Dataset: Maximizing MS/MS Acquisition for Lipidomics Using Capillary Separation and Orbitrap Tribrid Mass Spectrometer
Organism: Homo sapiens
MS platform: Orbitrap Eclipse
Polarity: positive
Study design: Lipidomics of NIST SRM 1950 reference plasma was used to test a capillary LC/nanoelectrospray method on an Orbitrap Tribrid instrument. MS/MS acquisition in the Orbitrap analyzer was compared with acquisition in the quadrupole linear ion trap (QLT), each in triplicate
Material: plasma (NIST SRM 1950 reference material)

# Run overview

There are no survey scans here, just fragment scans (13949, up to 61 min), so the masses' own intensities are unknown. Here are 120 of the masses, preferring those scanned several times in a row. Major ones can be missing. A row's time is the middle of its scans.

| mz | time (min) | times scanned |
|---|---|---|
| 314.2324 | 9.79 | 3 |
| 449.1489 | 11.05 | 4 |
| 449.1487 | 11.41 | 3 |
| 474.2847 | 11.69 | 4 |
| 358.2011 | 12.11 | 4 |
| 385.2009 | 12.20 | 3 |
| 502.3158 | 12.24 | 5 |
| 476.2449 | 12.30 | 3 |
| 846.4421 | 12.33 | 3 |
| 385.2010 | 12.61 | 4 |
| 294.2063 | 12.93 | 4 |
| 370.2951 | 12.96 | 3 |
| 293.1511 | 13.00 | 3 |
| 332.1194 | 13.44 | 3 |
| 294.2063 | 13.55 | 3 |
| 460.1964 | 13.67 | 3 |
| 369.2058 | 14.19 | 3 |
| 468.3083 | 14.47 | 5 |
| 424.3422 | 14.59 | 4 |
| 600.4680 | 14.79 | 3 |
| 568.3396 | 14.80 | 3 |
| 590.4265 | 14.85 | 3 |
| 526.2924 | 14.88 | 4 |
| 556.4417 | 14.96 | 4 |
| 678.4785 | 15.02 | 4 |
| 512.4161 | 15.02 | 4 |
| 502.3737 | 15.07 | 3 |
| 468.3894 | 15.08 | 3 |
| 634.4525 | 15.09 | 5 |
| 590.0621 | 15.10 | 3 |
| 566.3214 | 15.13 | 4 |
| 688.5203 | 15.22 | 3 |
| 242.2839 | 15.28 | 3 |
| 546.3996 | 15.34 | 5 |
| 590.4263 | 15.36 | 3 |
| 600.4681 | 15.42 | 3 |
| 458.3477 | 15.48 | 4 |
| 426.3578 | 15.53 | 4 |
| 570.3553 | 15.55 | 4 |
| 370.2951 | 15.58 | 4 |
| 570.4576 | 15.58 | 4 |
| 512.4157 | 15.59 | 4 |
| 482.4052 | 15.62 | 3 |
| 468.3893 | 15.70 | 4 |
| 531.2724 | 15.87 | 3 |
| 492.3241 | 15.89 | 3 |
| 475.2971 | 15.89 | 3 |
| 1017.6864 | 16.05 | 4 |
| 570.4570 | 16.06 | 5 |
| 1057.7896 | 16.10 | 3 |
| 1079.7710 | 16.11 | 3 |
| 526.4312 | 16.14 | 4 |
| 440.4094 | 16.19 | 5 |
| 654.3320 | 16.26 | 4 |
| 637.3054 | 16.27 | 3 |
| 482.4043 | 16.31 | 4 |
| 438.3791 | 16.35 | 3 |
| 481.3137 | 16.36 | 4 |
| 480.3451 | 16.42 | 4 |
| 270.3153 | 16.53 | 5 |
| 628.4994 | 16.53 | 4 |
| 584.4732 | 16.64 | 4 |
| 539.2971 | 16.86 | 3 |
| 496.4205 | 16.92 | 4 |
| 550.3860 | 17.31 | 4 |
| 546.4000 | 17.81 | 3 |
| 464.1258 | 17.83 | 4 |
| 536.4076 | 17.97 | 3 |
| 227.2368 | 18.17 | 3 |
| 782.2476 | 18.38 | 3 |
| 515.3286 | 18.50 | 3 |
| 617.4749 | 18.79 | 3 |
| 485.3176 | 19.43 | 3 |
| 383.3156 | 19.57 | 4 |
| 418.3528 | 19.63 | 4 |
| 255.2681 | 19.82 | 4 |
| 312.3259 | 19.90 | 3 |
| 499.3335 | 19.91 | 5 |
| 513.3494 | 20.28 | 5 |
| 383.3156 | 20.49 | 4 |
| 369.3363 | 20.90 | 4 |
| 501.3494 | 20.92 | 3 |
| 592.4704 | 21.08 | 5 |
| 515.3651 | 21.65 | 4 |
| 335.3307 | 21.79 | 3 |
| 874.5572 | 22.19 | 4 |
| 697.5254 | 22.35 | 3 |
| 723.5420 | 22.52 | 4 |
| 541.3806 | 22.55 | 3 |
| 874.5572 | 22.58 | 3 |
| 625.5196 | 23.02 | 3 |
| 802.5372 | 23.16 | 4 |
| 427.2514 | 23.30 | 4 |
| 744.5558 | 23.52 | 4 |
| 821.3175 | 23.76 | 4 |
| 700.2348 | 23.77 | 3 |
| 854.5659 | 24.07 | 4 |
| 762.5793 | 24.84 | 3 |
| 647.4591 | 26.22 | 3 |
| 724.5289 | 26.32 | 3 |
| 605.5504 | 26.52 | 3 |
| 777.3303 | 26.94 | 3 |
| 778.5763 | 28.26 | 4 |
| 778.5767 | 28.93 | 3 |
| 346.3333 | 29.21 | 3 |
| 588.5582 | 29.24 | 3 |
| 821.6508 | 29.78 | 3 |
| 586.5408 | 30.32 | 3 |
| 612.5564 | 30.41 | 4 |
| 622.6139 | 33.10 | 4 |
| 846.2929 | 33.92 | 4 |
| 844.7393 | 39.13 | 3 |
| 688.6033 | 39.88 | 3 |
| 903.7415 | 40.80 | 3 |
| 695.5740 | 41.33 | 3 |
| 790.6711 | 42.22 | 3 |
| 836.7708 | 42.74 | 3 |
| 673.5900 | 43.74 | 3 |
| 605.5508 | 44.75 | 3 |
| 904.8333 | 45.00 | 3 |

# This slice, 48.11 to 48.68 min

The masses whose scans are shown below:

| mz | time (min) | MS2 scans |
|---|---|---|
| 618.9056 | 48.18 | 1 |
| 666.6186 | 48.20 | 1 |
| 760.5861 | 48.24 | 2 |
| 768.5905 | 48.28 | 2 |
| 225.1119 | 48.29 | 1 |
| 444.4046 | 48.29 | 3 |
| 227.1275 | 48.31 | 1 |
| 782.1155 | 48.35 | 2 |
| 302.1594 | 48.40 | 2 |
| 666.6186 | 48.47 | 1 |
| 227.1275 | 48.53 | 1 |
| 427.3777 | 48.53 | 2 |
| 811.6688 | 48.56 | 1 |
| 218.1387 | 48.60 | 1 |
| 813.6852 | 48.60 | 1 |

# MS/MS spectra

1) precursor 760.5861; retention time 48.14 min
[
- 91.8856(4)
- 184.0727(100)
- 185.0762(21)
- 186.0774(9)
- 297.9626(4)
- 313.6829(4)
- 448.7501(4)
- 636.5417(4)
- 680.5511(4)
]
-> [M+H]+ of PC 34:1, C42H82NO8P (rule-based lipid annotation). Sum composition; the individual chains are not resolved.
Peak formulas, by exact mass: 184.0727 = C5H15NO4P+

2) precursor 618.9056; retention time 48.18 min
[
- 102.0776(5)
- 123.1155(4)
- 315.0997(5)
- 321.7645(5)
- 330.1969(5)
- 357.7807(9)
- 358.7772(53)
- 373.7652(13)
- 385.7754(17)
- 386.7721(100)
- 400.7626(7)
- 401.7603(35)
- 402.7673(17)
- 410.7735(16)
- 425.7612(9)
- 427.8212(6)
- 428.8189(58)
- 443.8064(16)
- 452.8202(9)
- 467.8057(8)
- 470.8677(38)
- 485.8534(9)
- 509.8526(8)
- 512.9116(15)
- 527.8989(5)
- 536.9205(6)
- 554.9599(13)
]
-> Reads as inorganic or metal-containing ion.

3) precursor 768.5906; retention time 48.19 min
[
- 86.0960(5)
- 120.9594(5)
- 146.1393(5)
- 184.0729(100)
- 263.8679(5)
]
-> ether phosphatidylcholine; PC O-36:4; C44H82NO7P; [M+H]+. Sum composition; the individual chains are not resolved.
Peak formulas, by exact mass: 86.0960 = C5H12N+ | 184.0729 = C5H15NO4P+

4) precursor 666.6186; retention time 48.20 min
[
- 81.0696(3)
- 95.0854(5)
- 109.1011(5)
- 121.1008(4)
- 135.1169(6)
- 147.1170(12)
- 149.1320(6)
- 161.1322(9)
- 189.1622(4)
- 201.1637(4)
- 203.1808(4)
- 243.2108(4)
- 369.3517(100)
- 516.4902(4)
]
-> Fragments are those of a cholesteryl ester. Mass fits CE 18:2, C45H76O2, as [M+NH4]+. Double-bond position and branching are not determined.
Peak formulas, by exact mass: 95.0854 = C7H11+ | 109.1011 = C8H13+ | 135.1169 = C10H15+ | 147.1170 = C11H15+ | 149.1320 = C11H17+ | 161.1322 = C12H17+ | 243.2108 = C18H27+ | 369.3517 = C27H45+

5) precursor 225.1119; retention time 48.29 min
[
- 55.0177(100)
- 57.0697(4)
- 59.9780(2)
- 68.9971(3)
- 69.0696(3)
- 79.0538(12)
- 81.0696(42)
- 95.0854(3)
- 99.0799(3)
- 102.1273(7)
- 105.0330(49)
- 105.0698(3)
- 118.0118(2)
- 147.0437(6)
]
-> Likely formula C12H16O4 ([M+H]+, ion C12H17O4+).
Peak formulas, by exact mass: 55.0177 = C3H3O+ | 57.0697 = C4H9+ | 79.0538 = C6H7+ | 81.0696 = C6H9+ | 105.0330 = C7H5O+ | 147.0437 = C9H7O2+
Candidates for C12H16O4 [M+H]+, with the chance of each: (2-prop-2-enoyloxycyclohexyl) prop-2-enoate, C=CC(=O)OC1CCCCC1OC(=O)C=C, p=10% | (4-prop-2-enoyloxycyclohexyl) prop-2-enoate, C=CC(=O)OC1CCC(OC(=O)C=C)CC1, p=8% | (3-prop-2-enoyloxycyclohexyl) prop-2-enoate, C=CC(=O)OC1CCCC(OC(=O)C=C)C1, p=3% | none of these, p=79%

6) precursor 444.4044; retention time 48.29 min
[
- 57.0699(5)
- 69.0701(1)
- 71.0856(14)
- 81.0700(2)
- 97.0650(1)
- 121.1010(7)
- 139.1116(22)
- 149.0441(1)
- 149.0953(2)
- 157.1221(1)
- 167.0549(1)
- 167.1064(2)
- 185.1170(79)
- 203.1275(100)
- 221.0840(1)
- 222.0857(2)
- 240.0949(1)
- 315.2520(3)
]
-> The ion is C26H54NO4+. Class: Fatty Acyls.
Peak formulas, by exact mass: 57.0699 = C4H9+ | 71.0856 = C5H11+ | 121.1010 = C9H13+ | 139.1116 = C9H15O+ | 185.1170 = C10H17O3+ | 203.1275 = C10H19O4+

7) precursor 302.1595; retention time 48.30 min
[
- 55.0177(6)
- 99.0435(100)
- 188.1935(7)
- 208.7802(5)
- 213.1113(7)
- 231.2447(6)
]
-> Likely formula C14H20O6 ([M+NH4]+, ion C14H24NO6+).
Peak formulas, by exact mass: 55.0177 = C3H3O+ | 99.0435 = C5H7O2+ | 213.1113 = C11H17O4+ (loss of C3H7NO2)

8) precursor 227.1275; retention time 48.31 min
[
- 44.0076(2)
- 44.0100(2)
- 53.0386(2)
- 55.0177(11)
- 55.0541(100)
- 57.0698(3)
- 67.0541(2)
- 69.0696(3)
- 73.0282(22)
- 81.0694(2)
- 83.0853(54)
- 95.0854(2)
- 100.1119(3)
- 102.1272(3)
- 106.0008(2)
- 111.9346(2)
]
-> Likely formula C12H18O4 ([M+H]+, ion C12H19O4+).
Peak formulas, by exact mass: 55.0177 = C3H3O+ | 55.0541 = C4H7+ | 73.0282 = C3H5O2+ | 83.0853 = C6H11+
Candidates for C12H18O4 [M+H]+, with the chance of each: 1,6-Bis(acryloyloxy)hexane, C=CC(=O)OCCCCCCOC(=O)C=C, p=49% | (3-methyl-5-prop-2-enoyloxypentyl) prop-2-enoate, C=CC(=O)OCCC(C)CCOC(=O)C=C, p=7% | 2-prop-2-enoyloxyhexyl prop-2-enoate, C=CC(=O)OCC(CCCC)OC(=O)C=C, p=4% | 5-prop-2-enoyloxyhexyl prop-2-enoate, C=CC(=O)OCCCCC(C)OC(=O)C=C, p=4% | none of these, p=36%

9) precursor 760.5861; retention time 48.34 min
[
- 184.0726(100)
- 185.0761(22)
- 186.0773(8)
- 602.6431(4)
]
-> Likely formula C42H82NO8P ([M+H]+, ion C42H83NO8P+). Class: Glycerophospholipids.
Peak formulas, by exact mass: 184.0726 = C5H15NO4P+

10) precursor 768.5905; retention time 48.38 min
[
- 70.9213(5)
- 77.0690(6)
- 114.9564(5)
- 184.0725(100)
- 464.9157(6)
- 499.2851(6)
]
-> Level 3: PC O-36:4 | C44H82NO7P | [M+H]+. Sum composition; the individual chains are not resolved.
Peak formulas, by exact mass: 184.0725 = C5H15NO4P+

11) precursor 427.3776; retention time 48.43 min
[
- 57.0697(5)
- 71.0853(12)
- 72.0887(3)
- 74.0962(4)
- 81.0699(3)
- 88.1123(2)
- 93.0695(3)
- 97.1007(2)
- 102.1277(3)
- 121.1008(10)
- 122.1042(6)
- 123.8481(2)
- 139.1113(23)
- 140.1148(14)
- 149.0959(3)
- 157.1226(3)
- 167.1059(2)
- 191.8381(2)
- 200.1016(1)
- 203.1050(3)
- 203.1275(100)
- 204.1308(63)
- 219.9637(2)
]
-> Likely formula C26H50O4 ([M+H]+, ion C26H51O4+). Class: Fatty Acyls.
Peak formulas, by exact mass: 57.0697 = C4H9+ | 71.0853 = C5H11+ | 121.1008 = C9H13+ | 139.1113 = C9H15O+ | 203.1275 = C10H19O4+

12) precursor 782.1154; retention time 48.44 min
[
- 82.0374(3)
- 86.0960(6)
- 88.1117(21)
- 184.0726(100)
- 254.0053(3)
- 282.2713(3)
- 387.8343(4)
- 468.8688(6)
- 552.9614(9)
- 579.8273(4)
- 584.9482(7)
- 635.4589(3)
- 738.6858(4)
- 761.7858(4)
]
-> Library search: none. No confident formula. Small ions: 88.1117 C5H14N+, 86.0960 C5H12N+.

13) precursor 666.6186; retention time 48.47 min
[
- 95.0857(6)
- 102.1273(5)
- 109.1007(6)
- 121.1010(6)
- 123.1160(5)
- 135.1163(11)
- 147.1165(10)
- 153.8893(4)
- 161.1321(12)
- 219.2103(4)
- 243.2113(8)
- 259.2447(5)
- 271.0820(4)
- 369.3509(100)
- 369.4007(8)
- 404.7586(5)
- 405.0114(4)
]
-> cholesteryl ester; CE 18:2; C45H76O2; [M+NH4]+. Double-bond position and branching are not determined.
Peak formulas, by exact mass: 95.0857 = C7H11+ | 102.1273 = C6H16N+ | 109.1007 = C8H13+ | 121.1010 = C9H13+ | 123.1160 = C9H15+ | 135.1163 = C10H15+ | 147.1165 = C11H15+ | 161.1321 = C12H17+ | 219.2103 = C16H27+ | 369.3509 = C27H45+

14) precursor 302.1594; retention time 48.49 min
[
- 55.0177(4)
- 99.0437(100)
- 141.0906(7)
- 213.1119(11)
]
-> Likely formula C14H20O6 ([M+NH4]+, ion C14H24NO6+).
Peak formulas, by exact mass: 55.0177 = C3H3O+ | 99.0437 = C5H7O2+ | 141.0906 = C8H13O2+ | 213.1119 = C11H17O4+ (loss of C3H7NO2)

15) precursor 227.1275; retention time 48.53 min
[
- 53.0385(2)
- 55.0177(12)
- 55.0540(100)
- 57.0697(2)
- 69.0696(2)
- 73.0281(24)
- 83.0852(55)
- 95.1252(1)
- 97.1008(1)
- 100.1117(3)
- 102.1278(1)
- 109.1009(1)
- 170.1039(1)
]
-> Likely formula C12H18O4 ([M+H]+, ion C12H19O4+).
Peak formulas, by exact mass: 55.0177 = C3H3O+ | 55.0540 = C4H7+ | 73.0281 = C3H5O2+ | 83.0852 = C6H11+
Candidates for C12H18O4 [M+H]+, with the chance of each: 1,6-Bis(acryloyloxy)hexane, C=CC(=O)OCCCCCCOC(=O)C=C, p=49% | (3-methyl-5-prop-2-enoyloxypentyl) prop-2-enoate, C=CC(=O)OCCC(C)CCOC(=O)C=C, p=7% | 2-prop-2-enoyloxyhexyl prop-2-enoate, C=CC(=O)OCC(CCCC)OC(=O)C=C, p=4% | 5-prop-2-enoyloxyhexyl prop-2-enoate, C=CC(=O)OCCCCC(C)OC(=O)C=C, p=4% | none of these, p=36%

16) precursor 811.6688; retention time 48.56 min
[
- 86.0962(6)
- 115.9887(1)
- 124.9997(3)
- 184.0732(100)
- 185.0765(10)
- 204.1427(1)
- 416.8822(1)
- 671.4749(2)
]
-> Lipid: SM 42:3;O2 (C47H91N2O6P, [M+H]+).
Peak formulas, by exact mass: 86.0962 = C5H12N+ | 184.0732 = C5H15NO4P+

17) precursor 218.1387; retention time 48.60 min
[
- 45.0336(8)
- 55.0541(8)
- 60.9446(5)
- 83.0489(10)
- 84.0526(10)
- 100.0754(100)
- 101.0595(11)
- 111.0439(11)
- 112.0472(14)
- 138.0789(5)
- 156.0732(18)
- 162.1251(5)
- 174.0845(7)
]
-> The ion is C10H20NO4+.
Peak formulas, by exact mass: 45.0336 = C2H5O+ | 55.0541 = C4H7+ | 83.0489 = C5H7O+ | 100.0754 = C5H10NO+ | 101.0595 = C5H9O2+ | 111.0439 = C6H7O2+

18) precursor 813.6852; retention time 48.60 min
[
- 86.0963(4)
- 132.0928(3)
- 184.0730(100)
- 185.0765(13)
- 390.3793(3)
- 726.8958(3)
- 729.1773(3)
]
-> Fragments are those of a sphingomyelin. Mass fits SM 42:2;O2, C47H93N2O6P, as [M+H]+.
Peak formulas, by exact mass: 184.0730 = C5H15NO4P+

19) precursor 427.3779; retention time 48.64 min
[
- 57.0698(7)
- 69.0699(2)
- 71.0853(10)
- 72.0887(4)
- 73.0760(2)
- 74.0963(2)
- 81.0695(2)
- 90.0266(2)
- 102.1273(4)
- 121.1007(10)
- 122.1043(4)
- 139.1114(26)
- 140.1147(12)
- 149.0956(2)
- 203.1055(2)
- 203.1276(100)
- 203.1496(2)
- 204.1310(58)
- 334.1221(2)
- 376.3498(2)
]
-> Likely formula C26H50O4 ([M+H]+, ion C26H51O4+). Class: Fatty Acyls.
Peak formulas, by exact mass: 57.0698 = C4H9+ | 71.0853 = C5H11+ | 121.1007 = C9H13+ | 139.1114 = C9H15O+ | 203.1276 = C10H19O4+

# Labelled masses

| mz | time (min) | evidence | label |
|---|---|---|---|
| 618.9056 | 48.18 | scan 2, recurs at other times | probably an inorganic or metal-containing ion (perhaps background, or a peak's tail) |
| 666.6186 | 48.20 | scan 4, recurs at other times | CE 18:2, C45H76O2 [M+NH4]+ (perhaps background, or a peak's tail) |
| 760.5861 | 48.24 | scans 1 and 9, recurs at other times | PC 34:1, C42H82NO8P [M+H]+ (perhaps background, or a peak's tail) |
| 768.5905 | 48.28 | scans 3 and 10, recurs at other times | PC O-36:4, C44H82NO7P [M+H]+ (perhaps background, or a peak's tail) |
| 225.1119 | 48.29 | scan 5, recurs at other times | probably C12H16O4 [M+H]+ (perhaps background, or a peak's tail) |
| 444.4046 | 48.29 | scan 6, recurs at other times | C26H54NO4+ (perhaps background, or a peak's tail) |
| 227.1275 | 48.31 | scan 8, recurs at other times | probably C12H18O4 [M+H]+ (perhaps background, or a peak's tail) |
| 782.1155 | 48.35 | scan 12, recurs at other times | unlabelled (perhaps background, or a peak's tail) |
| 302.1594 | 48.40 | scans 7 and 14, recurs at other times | probably C14H20O6 [M+NH4]+ (perhaps background, or a peak's tail) |
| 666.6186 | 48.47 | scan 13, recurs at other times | CE 18:2, C45H76O2 [M+NH4]+ (perhaps background, or a peak's tail) |
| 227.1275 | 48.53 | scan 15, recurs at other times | probably C12H18O4 [M+H]+ (perhaps background, or a peak's tail) |
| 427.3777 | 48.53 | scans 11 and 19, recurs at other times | probably C26H50O4 [M+H]+ (perhaps background, or a peak's tail) |
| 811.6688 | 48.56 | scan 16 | SM 42:3;O2, C47H91N2O6P [M+H]+ |
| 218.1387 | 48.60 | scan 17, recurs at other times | C10H20NO4+ (perhaps background, or a peak's tail) |
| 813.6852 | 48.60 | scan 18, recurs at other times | SM 42:2;O2, C47H93N2O6P [M+H]+ (perhaps background, or a peak's tail) |